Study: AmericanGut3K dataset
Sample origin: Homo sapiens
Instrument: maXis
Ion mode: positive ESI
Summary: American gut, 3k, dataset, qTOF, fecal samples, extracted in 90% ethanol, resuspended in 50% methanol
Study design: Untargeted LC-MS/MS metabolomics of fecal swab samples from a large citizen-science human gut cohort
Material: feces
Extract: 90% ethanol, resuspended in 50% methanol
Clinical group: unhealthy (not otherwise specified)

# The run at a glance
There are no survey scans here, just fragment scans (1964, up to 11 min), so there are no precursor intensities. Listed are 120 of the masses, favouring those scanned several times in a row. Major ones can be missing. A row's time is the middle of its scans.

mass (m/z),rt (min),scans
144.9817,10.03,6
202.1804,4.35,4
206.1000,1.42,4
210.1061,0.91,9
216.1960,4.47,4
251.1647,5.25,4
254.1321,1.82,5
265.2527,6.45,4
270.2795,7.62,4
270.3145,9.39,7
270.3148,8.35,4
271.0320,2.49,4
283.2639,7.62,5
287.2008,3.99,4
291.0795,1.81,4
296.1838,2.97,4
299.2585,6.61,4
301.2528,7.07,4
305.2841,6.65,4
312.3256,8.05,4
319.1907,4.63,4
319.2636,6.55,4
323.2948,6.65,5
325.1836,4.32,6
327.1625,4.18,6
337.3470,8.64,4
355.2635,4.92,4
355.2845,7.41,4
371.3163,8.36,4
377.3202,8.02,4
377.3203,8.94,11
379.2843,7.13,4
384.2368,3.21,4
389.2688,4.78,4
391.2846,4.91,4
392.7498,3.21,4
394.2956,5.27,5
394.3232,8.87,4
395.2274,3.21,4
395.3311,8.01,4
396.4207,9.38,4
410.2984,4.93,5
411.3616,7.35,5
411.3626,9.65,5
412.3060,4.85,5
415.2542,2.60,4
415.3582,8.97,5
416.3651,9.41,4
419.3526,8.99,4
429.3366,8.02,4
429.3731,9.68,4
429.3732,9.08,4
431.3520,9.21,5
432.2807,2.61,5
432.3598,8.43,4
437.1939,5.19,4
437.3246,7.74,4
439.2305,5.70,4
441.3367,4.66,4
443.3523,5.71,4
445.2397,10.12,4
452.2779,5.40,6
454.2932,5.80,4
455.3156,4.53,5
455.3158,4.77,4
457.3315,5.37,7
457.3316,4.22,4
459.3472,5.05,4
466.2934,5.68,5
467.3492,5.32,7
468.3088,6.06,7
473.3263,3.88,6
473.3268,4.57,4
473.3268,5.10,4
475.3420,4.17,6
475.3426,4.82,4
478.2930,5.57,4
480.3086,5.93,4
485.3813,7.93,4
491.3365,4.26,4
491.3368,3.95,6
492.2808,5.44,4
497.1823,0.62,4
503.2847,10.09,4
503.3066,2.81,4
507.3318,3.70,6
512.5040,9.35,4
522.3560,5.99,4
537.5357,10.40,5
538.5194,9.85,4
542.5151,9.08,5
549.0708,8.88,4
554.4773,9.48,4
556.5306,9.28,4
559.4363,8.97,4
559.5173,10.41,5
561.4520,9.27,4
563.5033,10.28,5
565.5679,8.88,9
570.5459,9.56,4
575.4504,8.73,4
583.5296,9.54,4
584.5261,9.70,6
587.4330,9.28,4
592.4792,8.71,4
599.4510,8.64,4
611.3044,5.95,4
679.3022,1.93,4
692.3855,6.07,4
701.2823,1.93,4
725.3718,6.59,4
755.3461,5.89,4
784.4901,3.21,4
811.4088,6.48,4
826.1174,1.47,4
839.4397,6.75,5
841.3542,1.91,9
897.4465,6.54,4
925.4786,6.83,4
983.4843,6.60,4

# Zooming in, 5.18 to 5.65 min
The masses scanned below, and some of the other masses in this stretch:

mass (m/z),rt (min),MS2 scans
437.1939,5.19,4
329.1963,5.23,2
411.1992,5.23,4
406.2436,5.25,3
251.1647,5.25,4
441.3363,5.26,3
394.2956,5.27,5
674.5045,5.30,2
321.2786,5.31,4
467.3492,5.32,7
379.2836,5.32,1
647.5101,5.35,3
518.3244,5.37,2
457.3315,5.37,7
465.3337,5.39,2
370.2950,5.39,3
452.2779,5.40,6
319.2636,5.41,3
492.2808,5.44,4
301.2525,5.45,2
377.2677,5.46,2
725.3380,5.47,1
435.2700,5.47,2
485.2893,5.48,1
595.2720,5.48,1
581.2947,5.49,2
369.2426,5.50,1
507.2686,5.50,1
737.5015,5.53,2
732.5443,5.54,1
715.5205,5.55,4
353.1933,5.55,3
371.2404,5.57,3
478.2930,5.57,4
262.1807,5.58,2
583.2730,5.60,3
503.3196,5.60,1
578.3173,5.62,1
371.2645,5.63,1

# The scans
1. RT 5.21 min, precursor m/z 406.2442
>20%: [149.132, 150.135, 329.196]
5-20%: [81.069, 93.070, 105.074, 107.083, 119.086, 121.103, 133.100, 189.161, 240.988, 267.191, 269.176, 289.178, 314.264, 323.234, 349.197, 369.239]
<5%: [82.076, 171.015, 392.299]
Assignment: Best ion formula, uncertain: C19H36NO8+. This scan alone may not settle the call. Estimated probability 0.89.
Peak assignments:
- 93.070 C7H9+
- 119.086 C9H11+
- 133.100 C10H13+
- 149.132 C11H17+
- 269.176 C15H25O4+
- 329.196 C17H29O6+ (loss of C2H7NO2)

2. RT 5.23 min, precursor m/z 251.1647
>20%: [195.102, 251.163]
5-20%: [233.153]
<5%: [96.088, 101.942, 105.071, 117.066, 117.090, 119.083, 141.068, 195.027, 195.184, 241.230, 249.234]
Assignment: Likely formula C15H22O3 ([M+H]+, ion C15H23O3+). Estimated probability 0.72.
Peak assignments:
- 105.071 C8H9+
- 117.090 C6H13O2+
- 195.102 C11H15O3+ (loss of C4H8)
- 233.153 C15H21O2+ (loss of H2O)
- 251.163 C15H23O3+ precursor

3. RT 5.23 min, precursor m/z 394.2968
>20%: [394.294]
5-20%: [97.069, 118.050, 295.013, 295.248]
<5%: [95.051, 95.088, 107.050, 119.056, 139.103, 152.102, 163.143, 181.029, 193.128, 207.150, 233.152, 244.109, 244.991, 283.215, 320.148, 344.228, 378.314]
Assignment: Best ion formula, uncertain: C23H40NO4+. This scan alone may not settle the call.

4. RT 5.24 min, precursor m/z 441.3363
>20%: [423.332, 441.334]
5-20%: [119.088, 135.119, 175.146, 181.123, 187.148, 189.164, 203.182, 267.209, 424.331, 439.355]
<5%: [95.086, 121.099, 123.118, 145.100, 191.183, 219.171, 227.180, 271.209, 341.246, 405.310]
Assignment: Ion formula C29H45O3+; adduct and structure open.

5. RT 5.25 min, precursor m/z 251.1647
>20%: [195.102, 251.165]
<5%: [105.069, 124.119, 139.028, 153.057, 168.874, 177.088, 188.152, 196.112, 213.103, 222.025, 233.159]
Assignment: Tentatively 3,5-Di-Tert-Butyl-4-Hydroxybenzoic Acid, CC(C)(C)c1cc(C(=O)O)cc(C(C)(C)C)c1O (C15H22O3, [M+H]+). This scan alone may not settle the call. Estimated probability 0.67.
Peak assignments:
- 105.069 C8H9+
- 195.102 C11H15O3+ (loss of C4H8)
- 251.165 C15H23O3+ precursor
Possible structures for C15H22O3 [M+H]+ (probability):
- 3,5-Di-Tert-Butyl-4-Hydroxybenzoic Acid, CC(C)(C)c1cc(C(=O)O)cc(C(C)(C)C)c1O 0.67
- none of these 0.33

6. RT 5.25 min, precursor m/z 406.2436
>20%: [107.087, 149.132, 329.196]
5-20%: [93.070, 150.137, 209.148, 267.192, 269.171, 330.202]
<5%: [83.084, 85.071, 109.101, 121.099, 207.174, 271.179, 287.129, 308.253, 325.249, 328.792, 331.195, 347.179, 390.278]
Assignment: Best ion formula, uncertain: C19H36NO8+. This scan alone may not settle the call. Estimated probability 0.89.
Peak assignments:
- 93.070 C7H9+
- 109.101 C8H13+
- 149.132 C11H17+
- 207.174 C14H23O+
- 329.196 C17H29O6+ (loss of C2H7NO2)

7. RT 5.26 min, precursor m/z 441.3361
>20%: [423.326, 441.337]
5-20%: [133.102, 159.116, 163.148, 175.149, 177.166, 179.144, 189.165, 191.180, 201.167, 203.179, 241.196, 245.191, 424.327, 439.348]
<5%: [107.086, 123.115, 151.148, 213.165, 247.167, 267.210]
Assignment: Best ion formula, uncertain: C29H45O3+. Estimated probability 0.53.
Peak assignments:
- 107.086 C8H11+
- 133.102 C10H13+
- 151.148 C11H19+
- 159.116 C12H15+
- 163.148 C12H19+
- 175.149 C13H19+
- 189.165 C14H21+
- 191.180 C14H23+
- 203.179 C15H23+
- 213.165 C16H21+
- 241.196 C18H25+
- 245.191 C17H25O+
- 267.210 C20H27+
- 423.326 C29H43O2+ (loss of H2O)
- 441.337 C29H45O3+ precursor

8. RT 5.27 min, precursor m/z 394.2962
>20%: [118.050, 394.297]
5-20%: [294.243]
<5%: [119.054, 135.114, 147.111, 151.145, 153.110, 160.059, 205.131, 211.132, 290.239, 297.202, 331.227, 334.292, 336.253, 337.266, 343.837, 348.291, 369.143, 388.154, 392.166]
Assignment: Best ion formula, uncertain: C23H40NO4+. Estimated probability 0.77.
Peak assignments:
- 118.050 C4H8NO3+
- 294.243 C18H32NO2+
- 336.253 C20H34NO3+ (loss of C3H6O)
- 394.297 C23H40NO4+ precursor

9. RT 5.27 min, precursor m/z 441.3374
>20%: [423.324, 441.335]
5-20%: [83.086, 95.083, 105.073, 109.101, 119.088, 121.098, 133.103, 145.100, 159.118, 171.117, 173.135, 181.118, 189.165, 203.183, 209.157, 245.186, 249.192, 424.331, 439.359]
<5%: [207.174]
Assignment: Ion formula C29H45O3+; adduct and structure open.

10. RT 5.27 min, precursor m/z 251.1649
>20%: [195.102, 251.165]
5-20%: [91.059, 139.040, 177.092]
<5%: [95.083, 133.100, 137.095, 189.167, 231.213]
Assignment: Tentatively 3,5-Di-Tert-Butyl-4-Hydroxybenzoic Acid, CC(C)(C)c1cc(C(=O)O)cc(C(C)(C)C)c1O (C15H22O3, [M+H]+). Estimated probability 0.55.
Peak assignments:
- 133.100 C10H13+
- 137.095 C9H13O+
- 177.092 C11H13O2+ (loss of C4H10O)
- 195.102 C11H15O3+ (loss of C4H8)
- 251.165 C15H23O3+ precursor
Possible structures for C15H22O3 [M+H]+ (probability):
- 3,5-Di-Tert-Butyl-4-Hydroxybenzoic Acid, CC(C)(C)c1cc(C(=O)O)cc(C(C)(C)C)c1O 0.55
- none of these 0.45

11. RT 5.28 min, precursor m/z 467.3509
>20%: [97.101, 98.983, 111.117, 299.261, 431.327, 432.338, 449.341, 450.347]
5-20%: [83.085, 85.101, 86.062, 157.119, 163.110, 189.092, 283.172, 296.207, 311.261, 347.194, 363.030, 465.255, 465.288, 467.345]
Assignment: Best ion formula, uncertain: C31H47O3+.

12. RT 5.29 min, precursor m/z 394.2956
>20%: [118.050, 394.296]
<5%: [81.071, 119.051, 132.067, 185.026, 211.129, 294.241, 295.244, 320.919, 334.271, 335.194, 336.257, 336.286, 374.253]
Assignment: Best ion formula, uncertain: C23H40NO4+. This scan alone may not settle the call. Estimated probability 0.82.
Peak assignments:
- 118.050 C4H8NO3+
- 294.241 C18H32NO2+
- 394.296 C23H40NO4+ precursor

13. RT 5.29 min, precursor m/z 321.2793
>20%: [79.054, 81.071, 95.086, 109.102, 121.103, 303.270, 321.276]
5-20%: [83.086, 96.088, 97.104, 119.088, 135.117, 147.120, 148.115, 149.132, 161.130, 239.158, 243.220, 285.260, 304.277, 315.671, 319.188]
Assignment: Losses from the precursor: H2O to 303.270. Candidate ion formulas, none certain: C21H37O2+ 0.91. The first would be C21H36O2 as [M+H]+. If C21H37O2+: fragments: 303.270 C21H35O+, 149.132 C11H17+, 135.117 C10H15+, 109.102 C8H13+, 95.086 C7H11+, 83.086 C6H11+, 79.054 C6H7+.

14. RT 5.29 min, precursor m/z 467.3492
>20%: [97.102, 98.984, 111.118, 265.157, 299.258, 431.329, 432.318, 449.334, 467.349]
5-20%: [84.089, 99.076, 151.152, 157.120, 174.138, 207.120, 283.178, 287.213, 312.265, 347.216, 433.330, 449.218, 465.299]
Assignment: Best ion formula, uncertain: C24H52O6P+. Estimated probability 0.60.
Peak assignments:
- 97.102 C7H13+
- 98.984 H4O4P+
- 111.118 C8H15+
- 265.157 C12H26O4P+
- 299.258 C18H35O3+
- 431.329 C24H48O4P+ (loss of 2 H2O)
- 467.349 C24H52O6P+ precursor

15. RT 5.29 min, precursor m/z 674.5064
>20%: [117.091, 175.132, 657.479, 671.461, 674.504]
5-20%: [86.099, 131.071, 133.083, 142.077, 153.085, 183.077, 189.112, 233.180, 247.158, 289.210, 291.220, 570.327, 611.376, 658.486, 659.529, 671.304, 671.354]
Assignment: Ion formula C33H72NO12+; adduct and structure open. This scan alone may not settle the call.

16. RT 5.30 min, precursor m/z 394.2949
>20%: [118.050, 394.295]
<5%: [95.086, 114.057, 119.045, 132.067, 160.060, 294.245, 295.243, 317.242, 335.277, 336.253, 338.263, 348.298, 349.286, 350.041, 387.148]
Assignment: Best ion formula, uncertain: C23H40NO4+. This scan alone may not settle the call. Estimated probability 0.82.
Peak assignments:
- 118.050 C4H8NO3+
- 336.253 C20H34NO3+ (loss of C3H6O)
- 394.295 C23H40NO4+ precursor

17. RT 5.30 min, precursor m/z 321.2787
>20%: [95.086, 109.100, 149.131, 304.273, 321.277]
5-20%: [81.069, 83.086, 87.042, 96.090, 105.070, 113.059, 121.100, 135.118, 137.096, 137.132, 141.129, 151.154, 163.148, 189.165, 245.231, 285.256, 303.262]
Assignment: Likely formula C21H36O2 ([M+H]+, ion C21H37O2+). Estimated probability 0.84.
Peak assignments:
- 81.069 C6H9+
- 83.086 C6H11+
- 95.086 C7H11+
- 105.070 C8H9+
- 113.059 C6H9O2+
- 121.100 C9H13+
- 135.118 C10H15+
- 137.096 C9H13O+
- 137.132 C10H17+
- 163.148 C12H19+
- 189.165 C14H21+
- 321.277 C21H37O2+ precursor

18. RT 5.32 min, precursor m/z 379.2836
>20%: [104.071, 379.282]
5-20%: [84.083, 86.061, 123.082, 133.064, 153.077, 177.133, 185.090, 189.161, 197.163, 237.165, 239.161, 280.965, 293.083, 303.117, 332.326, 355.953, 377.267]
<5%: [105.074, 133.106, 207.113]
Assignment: By mass alone: 104.071 C4H10NO2+.

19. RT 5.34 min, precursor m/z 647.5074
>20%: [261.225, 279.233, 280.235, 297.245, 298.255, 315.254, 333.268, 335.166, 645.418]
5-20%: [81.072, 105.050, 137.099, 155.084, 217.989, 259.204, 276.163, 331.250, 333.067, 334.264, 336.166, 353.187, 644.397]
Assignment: Best ion formula, uncertain: C36H71O9+. Some main peaks are unassigned, so the spectrum may be mixed.

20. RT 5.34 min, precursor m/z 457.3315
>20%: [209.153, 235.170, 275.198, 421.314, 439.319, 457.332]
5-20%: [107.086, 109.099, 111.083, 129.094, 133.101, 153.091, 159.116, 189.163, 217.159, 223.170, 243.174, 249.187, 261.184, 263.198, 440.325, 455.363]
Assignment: Ion formula C29H45O4+; adduct and structure open. Estimated probability 0.97.
Peak assignments:
- 107.086 C8H11+
- 133.101 C10H13+
- 153.091 C9H13O2+
- 159.116 C12H15+
- 189.163 C14H21+
- 209.153 C13H21O2+
- 217.159 C15H21O+
- 223.170 C14H23O2+
- 235.170 C15H23O2+
- 243.174 C17H23O+
- 261.184 C17H25O2+
- 439.319 C29H43O3+ (loss of H2O)
- 457.332 C29H45O4+ precursor

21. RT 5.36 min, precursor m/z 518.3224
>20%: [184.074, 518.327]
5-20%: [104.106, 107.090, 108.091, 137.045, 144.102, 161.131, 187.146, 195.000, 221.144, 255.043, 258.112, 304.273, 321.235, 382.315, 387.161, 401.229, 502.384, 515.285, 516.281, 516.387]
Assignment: Lipid: LPC 18:3 (C26H48NO7P, [M+H]+). Double-bond position and branching are not determined.
Peak assignments:
- 104.106 C5H14NO+
- 144.102 C7H14NO2+
- 258.112 C15H16NO3+
- 518.327 C26H49NO7P+ precursor

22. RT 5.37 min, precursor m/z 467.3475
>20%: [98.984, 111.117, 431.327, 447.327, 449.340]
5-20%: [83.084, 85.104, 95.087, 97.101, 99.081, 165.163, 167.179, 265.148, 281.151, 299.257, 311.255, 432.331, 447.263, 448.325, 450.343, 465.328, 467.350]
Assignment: Best ion formula, uncertain: C26H47N2O5+. This scan alone may not settle the call.

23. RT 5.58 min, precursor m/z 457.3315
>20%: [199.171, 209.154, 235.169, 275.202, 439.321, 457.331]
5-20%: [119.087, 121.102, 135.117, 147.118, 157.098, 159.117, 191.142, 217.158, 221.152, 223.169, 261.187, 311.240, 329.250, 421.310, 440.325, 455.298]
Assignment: Ion formula C29H45O4+; adduct and structure open. Estimated probability 1.00.
Peak assignments:
- 121.102 C9H13+
- 135.117 C10H15+
- 159.117 C12H15+
- 191.142 C13H19O+
- 209.154 C13H21O2+
- 217.158 C15H21O+
- 221.152 C14H21O2+
- 223.169 C14H23O2+
- 235.169 C15H23O2+
- 421.310 C29H41O2+ (loss of 2 H2O)
- 439.321 C29H43O3+ (loss of H2O)
- 457.331 C29H45O4+ precursor

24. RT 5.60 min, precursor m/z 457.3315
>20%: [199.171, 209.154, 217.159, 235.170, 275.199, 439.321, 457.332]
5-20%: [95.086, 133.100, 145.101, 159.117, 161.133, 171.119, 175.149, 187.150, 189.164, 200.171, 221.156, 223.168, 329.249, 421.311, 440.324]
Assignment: Ion formula C29H45O4+; adduct and structure open. Estimated probability 1.00.
Peak assignments:
- 95.086 C7H11+
- 145.101 C11H13+
- 159.117 C12H15+
- 161.133 C12H17+
- 175.149 C13H19+
- 189.164 C14H21+
- 209.154 C13H21O2+
- 217.159 C15H21O+
- 223.168 C14H23O2+
- 235.170 C15H23O2+
- 275.199 C18H27O2+
- 329.249 C22H33O2+
- 421.311 C29H41O2+ (loss of 2 H2O)
- 439.321 C29H43O3+ (loss of H2O)
- 457.332 C29H45O4+ precursor

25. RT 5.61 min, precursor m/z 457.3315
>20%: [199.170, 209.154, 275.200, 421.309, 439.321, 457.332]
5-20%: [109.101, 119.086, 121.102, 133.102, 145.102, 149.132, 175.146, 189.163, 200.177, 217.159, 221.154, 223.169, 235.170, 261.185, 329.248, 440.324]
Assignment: Ion formula C29H45O4+; adduct and structure open. Estimated probability 1.00.
Peak assignments:
- 109.101 C8H13+
- 119.086 C9H11+
- 133.102 C10H13+
- 149.132 C11H17+
- 189.163 C14H21+
- 199.170 C12H23O2+
- 209.154 C13H21O2+
- 217.159 C15H21O+
- 221.154 C14H21O2+
- 223.169 C14H23O2+
- 235.170 C15H23O2+
- 261.185 C17H25O2+
- 275.200 C18H27O2+
- 329.248 C22H33O2+
- 421.309 C29H41O2+ (loss of 2 H2O)
- 439.321 C29H43O3+ (loss of H2O)
- 457.332 C29H45O4+ precursor

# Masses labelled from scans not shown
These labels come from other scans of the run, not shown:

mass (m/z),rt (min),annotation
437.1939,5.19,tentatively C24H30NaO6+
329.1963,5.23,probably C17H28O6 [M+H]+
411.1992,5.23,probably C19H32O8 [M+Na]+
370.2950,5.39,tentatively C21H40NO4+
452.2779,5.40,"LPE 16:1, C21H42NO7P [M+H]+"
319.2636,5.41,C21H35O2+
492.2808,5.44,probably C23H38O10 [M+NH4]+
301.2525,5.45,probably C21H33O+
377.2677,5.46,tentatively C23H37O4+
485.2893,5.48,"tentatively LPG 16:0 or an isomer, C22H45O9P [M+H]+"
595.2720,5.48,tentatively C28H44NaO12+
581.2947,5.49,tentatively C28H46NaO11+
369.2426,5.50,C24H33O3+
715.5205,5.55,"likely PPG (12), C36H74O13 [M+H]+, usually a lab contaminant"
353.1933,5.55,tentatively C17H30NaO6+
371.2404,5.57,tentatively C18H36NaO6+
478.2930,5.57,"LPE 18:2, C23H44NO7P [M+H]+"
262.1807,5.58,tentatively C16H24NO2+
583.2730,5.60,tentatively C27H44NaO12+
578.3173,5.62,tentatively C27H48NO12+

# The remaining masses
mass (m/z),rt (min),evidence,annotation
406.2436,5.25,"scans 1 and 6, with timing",probably [M+NH4]+ of the molecule that gives 411.1992 (C19H32O8)
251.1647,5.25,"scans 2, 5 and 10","tentatively 3,5-Di-Tert-Butyl-4-Hydroxybenzoic Acid, C15H22O3 [M+H]+, usually a lab contaminant"
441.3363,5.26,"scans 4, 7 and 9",probably C29H45O3+
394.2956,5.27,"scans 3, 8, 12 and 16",tentatively C23H40NO4+
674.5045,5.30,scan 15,probably C33H72NO12+
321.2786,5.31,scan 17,probably C21H36O2 [M+H]+
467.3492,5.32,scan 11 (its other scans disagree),tentatively C31H47O3+
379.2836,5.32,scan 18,no label
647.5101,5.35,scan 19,tentatively C36H71O9+ (the spectrum may be mixed)
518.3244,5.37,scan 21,"LPC 18:3, C26H48NO7P [M+H]+"
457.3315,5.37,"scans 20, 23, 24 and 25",C29H45O4+
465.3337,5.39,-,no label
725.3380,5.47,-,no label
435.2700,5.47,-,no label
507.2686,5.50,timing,probably [M+Na]+ of the molecule that gives 485.2893 (tentatively LPG 16:0 or an isomer)
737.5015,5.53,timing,"probably [M+Na]+ of the molecule that gives 715.5205 (likely PPG (12)), usually a lab contaminant"
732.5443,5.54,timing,"probably [M+NH4]+ of the molecule that gives 715.5205 (likely PPG (12)), usually a lab contaminant"
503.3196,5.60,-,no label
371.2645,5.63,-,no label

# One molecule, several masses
- At 5.23 min, 2 masses probably come from one molecule, C19H32O8: 411.1992 [M+Na]+ and 406.2436 [M+NH4]+.
- At 5.48 min, 2 masses probably come from one molecule, tentatively LPG 16:0 or an isomer (C22H45O9P): 485.2893 [M+H]+ and 507.2686 [M+Na]+.
- At 5.55 min, 3 masses probably come from one molecule, likely PPG (12) (C36H74O13), usually a lab contaminant: 715.5205 [M+H]+, 737.5015 [M+Na]+ and 732.5443 [M+NH4]+.